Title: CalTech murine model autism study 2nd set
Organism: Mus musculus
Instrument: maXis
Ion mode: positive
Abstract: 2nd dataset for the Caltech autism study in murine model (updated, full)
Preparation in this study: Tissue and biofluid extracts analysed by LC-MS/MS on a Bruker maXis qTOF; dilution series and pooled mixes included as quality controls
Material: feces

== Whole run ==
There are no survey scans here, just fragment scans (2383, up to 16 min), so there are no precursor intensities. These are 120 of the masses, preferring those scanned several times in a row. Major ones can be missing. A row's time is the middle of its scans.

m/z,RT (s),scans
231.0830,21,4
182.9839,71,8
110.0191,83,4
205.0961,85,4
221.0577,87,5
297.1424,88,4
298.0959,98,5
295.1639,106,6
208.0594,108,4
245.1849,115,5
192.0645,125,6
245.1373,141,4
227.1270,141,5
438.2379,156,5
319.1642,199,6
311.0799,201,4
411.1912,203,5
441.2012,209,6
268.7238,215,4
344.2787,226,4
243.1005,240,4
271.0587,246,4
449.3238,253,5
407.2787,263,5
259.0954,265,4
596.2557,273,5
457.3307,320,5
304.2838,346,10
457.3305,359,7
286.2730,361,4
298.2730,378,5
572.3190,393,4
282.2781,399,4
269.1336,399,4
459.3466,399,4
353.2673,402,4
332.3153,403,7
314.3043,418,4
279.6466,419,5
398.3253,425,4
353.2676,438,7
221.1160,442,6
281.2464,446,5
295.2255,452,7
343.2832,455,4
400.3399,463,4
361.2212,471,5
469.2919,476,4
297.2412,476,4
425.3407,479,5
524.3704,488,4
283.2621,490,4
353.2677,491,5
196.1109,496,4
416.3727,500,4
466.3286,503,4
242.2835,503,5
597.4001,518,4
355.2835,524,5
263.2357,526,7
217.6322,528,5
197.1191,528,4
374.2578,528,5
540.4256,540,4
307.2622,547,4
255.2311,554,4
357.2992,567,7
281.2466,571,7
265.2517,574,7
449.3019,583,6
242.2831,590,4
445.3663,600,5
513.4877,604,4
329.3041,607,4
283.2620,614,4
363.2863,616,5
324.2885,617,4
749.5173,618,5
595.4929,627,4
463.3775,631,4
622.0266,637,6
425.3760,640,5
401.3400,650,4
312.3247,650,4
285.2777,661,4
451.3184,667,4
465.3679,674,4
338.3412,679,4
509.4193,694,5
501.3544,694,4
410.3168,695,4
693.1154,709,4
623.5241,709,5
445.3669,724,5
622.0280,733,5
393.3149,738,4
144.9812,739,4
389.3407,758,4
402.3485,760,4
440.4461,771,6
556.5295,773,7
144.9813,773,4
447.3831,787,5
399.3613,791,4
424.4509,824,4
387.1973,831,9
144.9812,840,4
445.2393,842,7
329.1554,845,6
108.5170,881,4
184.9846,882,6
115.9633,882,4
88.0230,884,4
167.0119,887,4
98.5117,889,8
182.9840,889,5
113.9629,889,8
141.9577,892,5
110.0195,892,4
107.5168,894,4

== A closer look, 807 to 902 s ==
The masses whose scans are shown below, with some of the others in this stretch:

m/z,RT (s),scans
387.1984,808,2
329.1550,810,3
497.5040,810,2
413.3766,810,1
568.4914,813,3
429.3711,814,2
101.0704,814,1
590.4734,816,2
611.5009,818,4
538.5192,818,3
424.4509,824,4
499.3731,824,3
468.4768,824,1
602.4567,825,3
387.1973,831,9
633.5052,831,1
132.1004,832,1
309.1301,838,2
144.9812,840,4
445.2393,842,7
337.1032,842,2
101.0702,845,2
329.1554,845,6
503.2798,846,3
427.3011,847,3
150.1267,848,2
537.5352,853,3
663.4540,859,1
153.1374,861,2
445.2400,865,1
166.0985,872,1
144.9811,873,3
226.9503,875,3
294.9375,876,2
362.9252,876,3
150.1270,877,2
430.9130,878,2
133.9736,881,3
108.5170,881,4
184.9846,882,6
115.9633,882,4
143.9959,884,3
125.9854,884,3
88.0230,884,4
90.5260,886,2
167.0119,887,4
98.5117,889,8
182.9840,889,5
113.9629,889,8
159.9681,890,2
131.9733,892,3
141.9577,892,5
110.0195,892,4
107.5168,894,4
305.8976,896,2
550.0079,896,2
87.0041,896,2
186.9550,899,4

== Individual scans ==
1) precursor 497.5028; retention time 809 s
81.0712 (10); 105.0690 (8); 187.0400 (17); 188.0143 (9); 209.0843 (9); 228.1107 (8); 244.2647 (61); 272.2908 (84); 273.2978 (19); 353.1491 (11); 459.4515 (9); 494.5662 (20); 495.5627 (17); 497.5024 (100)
By mass alone: 105.0690 C8H9+.

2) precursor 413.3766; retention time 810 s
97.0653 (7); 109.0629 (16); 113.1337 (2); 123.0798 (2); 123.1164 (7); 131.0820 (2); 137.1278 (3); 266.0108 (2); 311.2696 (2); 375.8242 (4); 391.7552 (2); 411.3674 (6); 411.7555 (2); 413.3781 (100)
Composition C29H49O+; not identified further.

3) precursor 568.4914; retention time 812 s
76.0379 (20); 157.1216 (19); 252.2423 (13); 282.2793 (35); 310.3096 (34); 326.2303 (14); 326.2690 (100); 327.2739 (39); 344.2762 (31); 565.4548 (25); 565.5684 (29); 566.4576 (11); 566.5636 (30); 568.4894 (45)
Best ion formula, uncertain: C34H66NO5+.
Structure candidates for C34H65NO5 [M+H]+, most likely first: CC(C)CCCCCCCCCCCC(=O)OC(CCCCCCCCCCCC(C)C)CC(=O)NCC(=O)O: 0.18; CCCCCCCCCCCCCCC(CC(=O)NCC(=O)O)OC(=O)CCCCCCCCCCCC(C)C: 0.05; something else: 0.77
Peaks: 76.0379 = C2H6NO2+; 157.1216 = C9H17O2+; 282.2793 = C18H36NO+; 310.3096 = C20H40NO+; 326.2303 = C18H32NO4+; 326.2690 = C19H36NO3+; 344.2762 = C19H38NO4+; 568.4894 = C34H66NO5+ precursor

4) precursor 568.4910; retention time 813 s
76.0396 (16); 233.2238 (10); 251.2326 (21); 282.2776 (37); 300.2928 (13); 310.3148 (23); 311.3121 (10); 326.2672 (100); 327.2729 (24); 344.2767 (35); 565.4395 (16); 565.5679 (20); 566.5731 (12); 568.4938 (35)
Ion C34H66NO5+, likely [M+H]+ of C34H65NO5; structure open. A better scan would help confirm this.
Structure candidates for C34H65NO5 [M+H]+, most likely first: 2-(9-dodecanoyloxyicosanoylamino)acetic acid, CCCCCCCCCCCC(=O)OC(CCCCCCCCCCC)CCCCCCCC(=O)NCC(=O)O: 0.06; 2-(8-hexadecanoyloxyhexadecanoylamino)acetic acid, CCCCCCCCCCCCCCCC(=O)OC(CCCCCCCC)CCCCCCC(=O)NCC(=O)O: 0.06; 2-(9-tridecanoyloxynonadecanoylamino)acetic acid, CCCCCCCCCCCCC(=O)OC(CCCCCCCCCC)CCCCCCCC(=O)NCC(=O)O: 0.06; 2-(7-icosanoyloxydodecanoylamino)acetic acid, CCCCCCCCCCCCCCCCCCCC(=O)OC(CCCCC)CCCCCC(=O)NCC(=O)O: 0.06; 2-(9-undecanoyloxyhenicosanoylamino)acetic acid, CCCCCCCCCCCCC(CCCCCCCC(=O)NCC(=O)O)OC(=O)CCCCCCCCCC: 0.04; something else: 0.72
Peaks: 76.0396 = C2H6NO2+; 233.2238 = C17H29+; 282.2776 = C18H36NO+; 326.2672 = C19H36NO3+; 344.2767 = C19H38NO4+; 568.4938 = C34H66NO5+ precursor

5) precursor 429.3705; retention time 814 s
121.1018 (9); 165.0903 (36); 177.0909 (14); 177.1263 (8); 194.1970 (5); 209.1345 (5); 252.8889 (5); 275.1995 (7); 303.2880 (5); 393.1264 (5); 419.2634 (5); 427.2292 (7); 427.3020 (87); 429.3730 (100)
Best ion formula, uncertain: C29H49O2+. A better scan would help confirm this.

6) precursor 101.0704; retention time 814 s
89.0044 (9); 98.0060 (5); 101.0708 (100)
Best ion formula, uncertain: C4H9N2O+. A better scan would help confirm this.

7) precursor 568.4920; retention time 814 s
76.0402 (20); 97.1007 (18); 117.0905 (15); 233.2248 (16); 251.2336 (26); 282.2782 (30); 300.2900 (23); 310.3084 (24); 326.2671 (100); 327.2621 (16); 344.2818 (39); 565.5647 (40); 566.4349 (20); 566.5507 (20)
Ion C34H66NO5+, likely [M+H]+ of C34H65NO5; structure open.
Structure candidates for C34H65NO5 [M+H]+, most likely first: 2-(9-dodecanoyloxyicosanoylamino)acetic acid, CCCCCCCCCCCC(=O)OC(CCCCCCCCCCC)CCCCCCCC(=O)NCC(=O)O: 0.08; 2-(8-hexadecanoyloxyhexadecanoylamino)acetic acid, CCCCCCCCCCCCCCCC(=O)OC(CCCCCCCC)CCCCCCC(=O)NCC(=O)O: 0.08; 2-(9-tridecanoyloxynonadecanoylamino)acetic acid, CCCCCCCCCCCCC(=O)OC(CCCCCCCCCC)CCCCCCCC(=O)NCC(=O)O: 0.07; 2-(7-icosanoyloxydodecanoylamino)acetic acid, CCCCCCCCCCCCCCCCCCCC(=O)OC(CCCCC)CCCCCC(=O)NCC(=O)O: 0.07; 2-(9-undecanoyloxyhenicosanoylamino)acetic acid, CCCCCCCCCCCCC(CCCCCCCC(=O)NCC(=O)O)OC(=O)CCCCCCCCCC: 0.05; something else: 0.65
Peaks: 97.1007 = C7H13+; 117.0905 = C6H13O2+; 233.2248 = C17H29+; 282.2782 = C18H36NO+; 300.2900 = C18H38NO2+; 310.3084 = C20H40NO+; 326.2671 = C19H36NO3+

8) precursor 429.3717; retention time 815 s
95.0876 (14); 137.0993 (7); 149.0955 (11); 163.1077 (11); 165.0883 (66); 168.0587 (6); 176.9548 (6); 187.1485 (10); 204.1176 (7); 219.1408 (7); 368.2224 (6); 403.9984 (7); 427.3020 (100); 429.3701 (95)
Best ion formula, uncertain: C29H49O2+. Much of the strong signal is not assigned to this ion.

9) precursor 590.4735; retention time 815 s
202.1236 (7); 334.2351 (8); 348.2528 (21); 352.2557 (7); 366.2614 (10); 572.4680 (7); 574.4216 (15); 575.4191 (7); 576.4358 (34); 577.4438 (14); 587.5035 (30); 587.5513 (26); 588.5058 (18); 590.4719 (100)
Comes out with scan 4, and together they fit one molecule, C34H65NO5, as [M+H]+ there and [M+Na]+ here. That would make the ion C34H65NNaO5+.

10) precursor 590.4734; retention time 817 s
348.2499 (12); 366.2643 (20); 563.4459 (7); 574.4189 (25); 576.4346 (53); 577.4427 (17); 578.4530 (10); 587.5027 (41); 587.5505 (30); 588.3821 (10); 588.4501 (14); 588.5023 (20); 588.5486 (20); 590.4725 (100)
Comes out with scan 4, and together they fit one molecule, C34H65NO5, as [M+H]+ there and [M+Na]+ here. The ion is then C34H65NNaO5+.

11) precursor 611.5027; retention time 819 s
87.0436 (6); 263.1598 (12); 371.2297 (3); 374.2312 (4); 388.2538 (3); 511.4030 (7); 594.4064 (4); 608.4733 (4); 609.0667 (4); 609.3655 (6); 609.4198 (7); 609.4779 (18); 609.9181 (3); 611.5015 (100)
By mass alone: 87.0436 C4H7O2+.

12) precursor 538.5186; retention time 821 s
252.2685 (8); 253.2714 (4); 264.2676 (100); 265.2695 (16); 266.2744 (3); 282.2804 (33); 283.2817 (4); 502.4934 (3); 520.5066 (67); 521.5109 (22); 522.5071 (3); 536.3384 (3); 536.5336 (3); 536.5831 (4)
[M+H]+ of Cer 18:1;O2/16:0, C34H67NO3 (rule-based lipid annotation).
Peaks: 252.2685 = C17H34N+; 264.2676 = C18H34N+; 520.5066 = C34H66NO2+ loss of H2O

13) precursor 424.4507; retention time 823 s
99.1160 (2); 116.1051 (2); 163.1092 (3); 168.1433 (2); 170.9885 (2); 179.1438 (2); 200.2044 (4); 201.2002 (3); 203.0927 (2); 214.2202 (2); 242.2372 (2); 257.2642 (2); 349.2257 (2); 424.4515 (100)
Best ion formula, uncertain: C28H58NO+. A better scan would help confirm this.

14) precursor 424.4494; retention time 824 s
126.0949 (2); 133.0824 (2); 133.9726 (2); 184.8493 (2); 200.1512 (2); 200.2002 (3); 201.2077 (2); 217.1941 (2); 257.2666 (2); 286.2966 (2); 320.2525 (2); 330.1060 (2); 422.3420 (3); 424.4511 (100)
Best ion formula, uncertain: C28H58NO+.

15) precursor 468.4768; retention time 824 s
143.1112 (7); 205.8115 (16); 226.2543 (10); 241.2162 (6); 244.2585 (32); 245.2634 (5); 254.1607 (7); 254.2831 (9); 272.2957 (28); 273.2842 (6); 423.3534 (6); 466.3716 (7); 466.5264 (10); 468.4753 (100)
Best ion formula, uncertain: C30H62NO2+. A better scan would help confirm this.

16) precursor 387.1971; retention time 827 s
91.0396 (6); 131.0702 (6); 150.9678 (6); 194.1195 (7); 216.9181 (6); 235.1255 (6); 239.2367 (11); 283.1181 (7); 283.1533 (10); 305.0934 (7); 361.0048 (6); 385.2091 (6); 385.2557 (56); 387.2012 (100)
By mass alone: 131.0702 C6H11O3+, 91.0396 C3H7O3+.

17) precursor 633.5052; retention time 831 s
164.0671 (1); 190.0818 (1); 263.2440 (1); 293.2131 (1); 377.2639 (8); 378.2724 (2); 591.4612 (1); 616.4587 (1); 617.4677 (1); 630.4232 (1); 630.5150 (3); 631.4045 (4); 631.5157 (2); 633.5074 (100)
Best ion formula, uncertain: C39H69O6+.

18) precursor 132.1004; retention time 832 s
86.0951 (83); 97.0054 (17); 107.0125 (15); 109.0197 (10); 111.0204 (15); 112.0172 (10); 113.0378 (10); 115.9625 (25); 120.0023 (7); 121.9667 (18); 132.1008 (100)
[M+H]+ of C6H13NO2; a weak lead is Leucine, CC(C)CC(N)C(=O)O or something close to it.

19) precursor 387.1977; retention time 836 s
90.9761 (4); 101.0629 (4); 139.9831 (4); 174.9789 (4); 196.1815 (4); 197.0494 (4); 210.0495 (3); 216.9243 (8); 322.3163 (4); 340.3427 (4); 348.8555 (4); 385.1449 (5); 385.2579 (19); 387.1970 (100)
Unassigned.

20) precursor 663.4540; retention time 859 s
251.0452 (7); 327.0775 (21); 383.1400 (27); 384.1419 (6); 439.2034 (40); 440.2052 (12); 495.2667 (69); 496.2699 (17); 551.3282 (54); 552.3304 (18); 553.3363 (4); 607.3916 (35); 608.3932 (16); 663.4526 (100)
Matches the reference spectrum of Tris(2,4-di-tert-butylphenyl)phosphate. Formula C42H63O4P, ion [M+H]+, structure CC(C)(C)c1ccc(OP(=O)(Oc2ccc(C(C)(C)C)cc2C(C)(C)C)Oc2ccc(C(C)(C)C)cc2C(C)(C)C)c(C(C)(C)C)c1. (Organic phosphoric acids and derivatives).
Peaks: 383.1400 = C22H24O4P+; 439.2034 = C26H32O4P+; 495.2667 = C30H40O4P+ loss of C12H24; 551.3282 = C34H48O4P+ loss of C8H16; 607.3916 = C38H56O4P+ loss of C4H8; 663.4526 = C42H64O4P+ precursor

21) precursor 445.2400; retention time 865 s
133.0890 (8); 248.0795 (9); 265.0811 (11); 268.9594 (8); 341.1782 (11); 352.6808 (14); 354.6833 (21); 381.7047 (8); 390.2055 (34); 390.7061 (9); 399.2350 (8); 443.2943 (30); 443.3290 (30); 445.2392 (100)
Precursor loses CH2O2 to 399.2350.

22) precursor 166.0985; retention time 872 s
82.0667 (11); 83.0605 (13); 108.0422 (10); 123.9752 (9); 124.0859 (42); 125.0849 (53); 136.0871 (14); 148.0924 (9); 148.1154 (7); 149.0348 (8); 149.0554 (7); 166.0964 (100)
Precursor loses CH2O to 136.0871. By mass alone: 83.0605 C4H7N2+.

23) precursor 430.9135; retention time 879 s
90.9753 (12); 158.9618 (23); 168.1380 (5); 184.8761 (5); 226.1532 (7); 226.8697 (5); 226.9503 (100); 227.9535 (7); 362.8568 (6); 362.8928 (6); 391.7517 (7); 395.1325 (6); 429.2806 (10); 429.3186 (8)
Reads as salt cluster ion.

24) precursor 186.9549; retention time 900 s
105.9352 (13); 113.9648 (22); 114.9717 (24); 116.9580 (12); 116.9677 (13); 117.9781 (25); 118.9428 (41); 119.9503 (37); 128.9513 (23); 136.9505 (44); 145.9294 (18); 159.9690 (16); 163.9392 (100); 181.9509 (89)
Reads as inorganic or metal-containing ion.

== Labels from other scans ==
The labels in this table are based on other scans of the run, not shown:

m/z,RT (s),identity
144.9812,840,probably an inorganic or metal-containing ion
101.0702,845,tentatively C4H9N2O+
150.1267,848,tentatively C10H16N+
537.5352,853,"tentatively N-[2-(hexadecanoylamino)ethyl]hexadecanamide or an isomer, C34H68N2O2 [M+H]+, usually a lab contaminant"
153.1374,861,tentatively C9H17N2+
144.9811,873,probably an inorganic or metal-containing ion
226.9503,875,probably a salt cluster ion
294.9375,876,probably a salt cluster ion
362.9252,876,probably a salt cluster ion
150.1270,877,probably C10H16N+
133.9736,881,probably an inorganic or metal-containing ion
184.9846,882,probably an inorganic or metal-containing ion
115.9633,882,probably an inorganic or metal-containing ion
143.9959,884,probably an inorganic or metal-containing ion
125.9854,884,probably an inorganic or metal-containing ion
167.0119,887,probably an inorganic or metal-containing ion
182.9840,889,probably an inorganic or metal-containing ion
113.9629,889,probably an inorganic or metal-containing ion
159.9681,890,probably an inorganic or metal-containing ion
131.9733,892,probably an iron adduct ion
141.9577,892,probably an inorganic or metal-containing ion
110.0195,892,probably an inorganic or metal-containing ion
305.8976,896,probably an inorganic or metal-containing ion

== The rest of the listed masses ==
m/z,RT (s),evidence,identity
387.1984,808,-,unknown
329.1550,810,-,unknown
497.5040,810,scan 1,unknown
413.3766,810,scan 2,probably C29H49O+
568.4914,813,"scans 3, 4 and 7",probably C34H65NO5 [M+H]+
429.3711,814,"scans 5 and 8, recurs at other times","tentatively C29H49O2+ (perhaps background, or a peak's tail)"
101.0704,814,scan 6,tentatively C4H9N2O+
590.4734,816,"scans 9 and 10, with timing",probably [M+Na]+ of the molecule that gives 568.4914 (C34H65NO5)
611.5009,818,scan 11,unknown
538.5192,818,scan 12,"Cer 18:1;O2/16:0, C34H67NO3 [M+H]+"
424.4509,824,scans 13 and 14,tentatively C28H58NO+
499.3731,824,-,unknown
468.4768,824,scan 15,tentatively C30H62NO2+
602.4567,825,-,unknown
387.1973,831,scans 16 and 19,unknown
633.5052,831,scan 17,tentatively C39H69O6+
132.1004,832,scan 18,"tentatively Leucine or an isomer, C6H13NO2 [M+H]+"
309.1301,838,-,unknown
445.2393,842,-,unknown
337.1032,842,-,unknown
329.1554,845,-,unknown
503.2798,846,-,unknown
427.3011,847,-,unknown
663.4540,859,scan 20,"putatively Tris(2,4-di-tert-butylphenyl)phosphate, C42H63O4P [M+H]+, usually a lab contaminant"
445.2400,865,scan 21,unknown
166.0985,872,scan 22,unknown
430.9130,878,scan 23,probably a salt cluster ion
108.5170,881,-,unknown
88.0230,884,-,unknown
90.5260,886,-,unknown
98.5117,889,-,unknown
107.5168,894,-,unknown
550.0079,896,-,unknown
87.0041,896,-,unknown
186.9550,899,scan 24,probably an inorganic or metal-containing ion

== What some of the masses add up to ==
- At 813 s, 2 masses probably come from one molecule, C34H65NO5: 568.4914 [M+H]+ and 590.4734 [M+Na]+.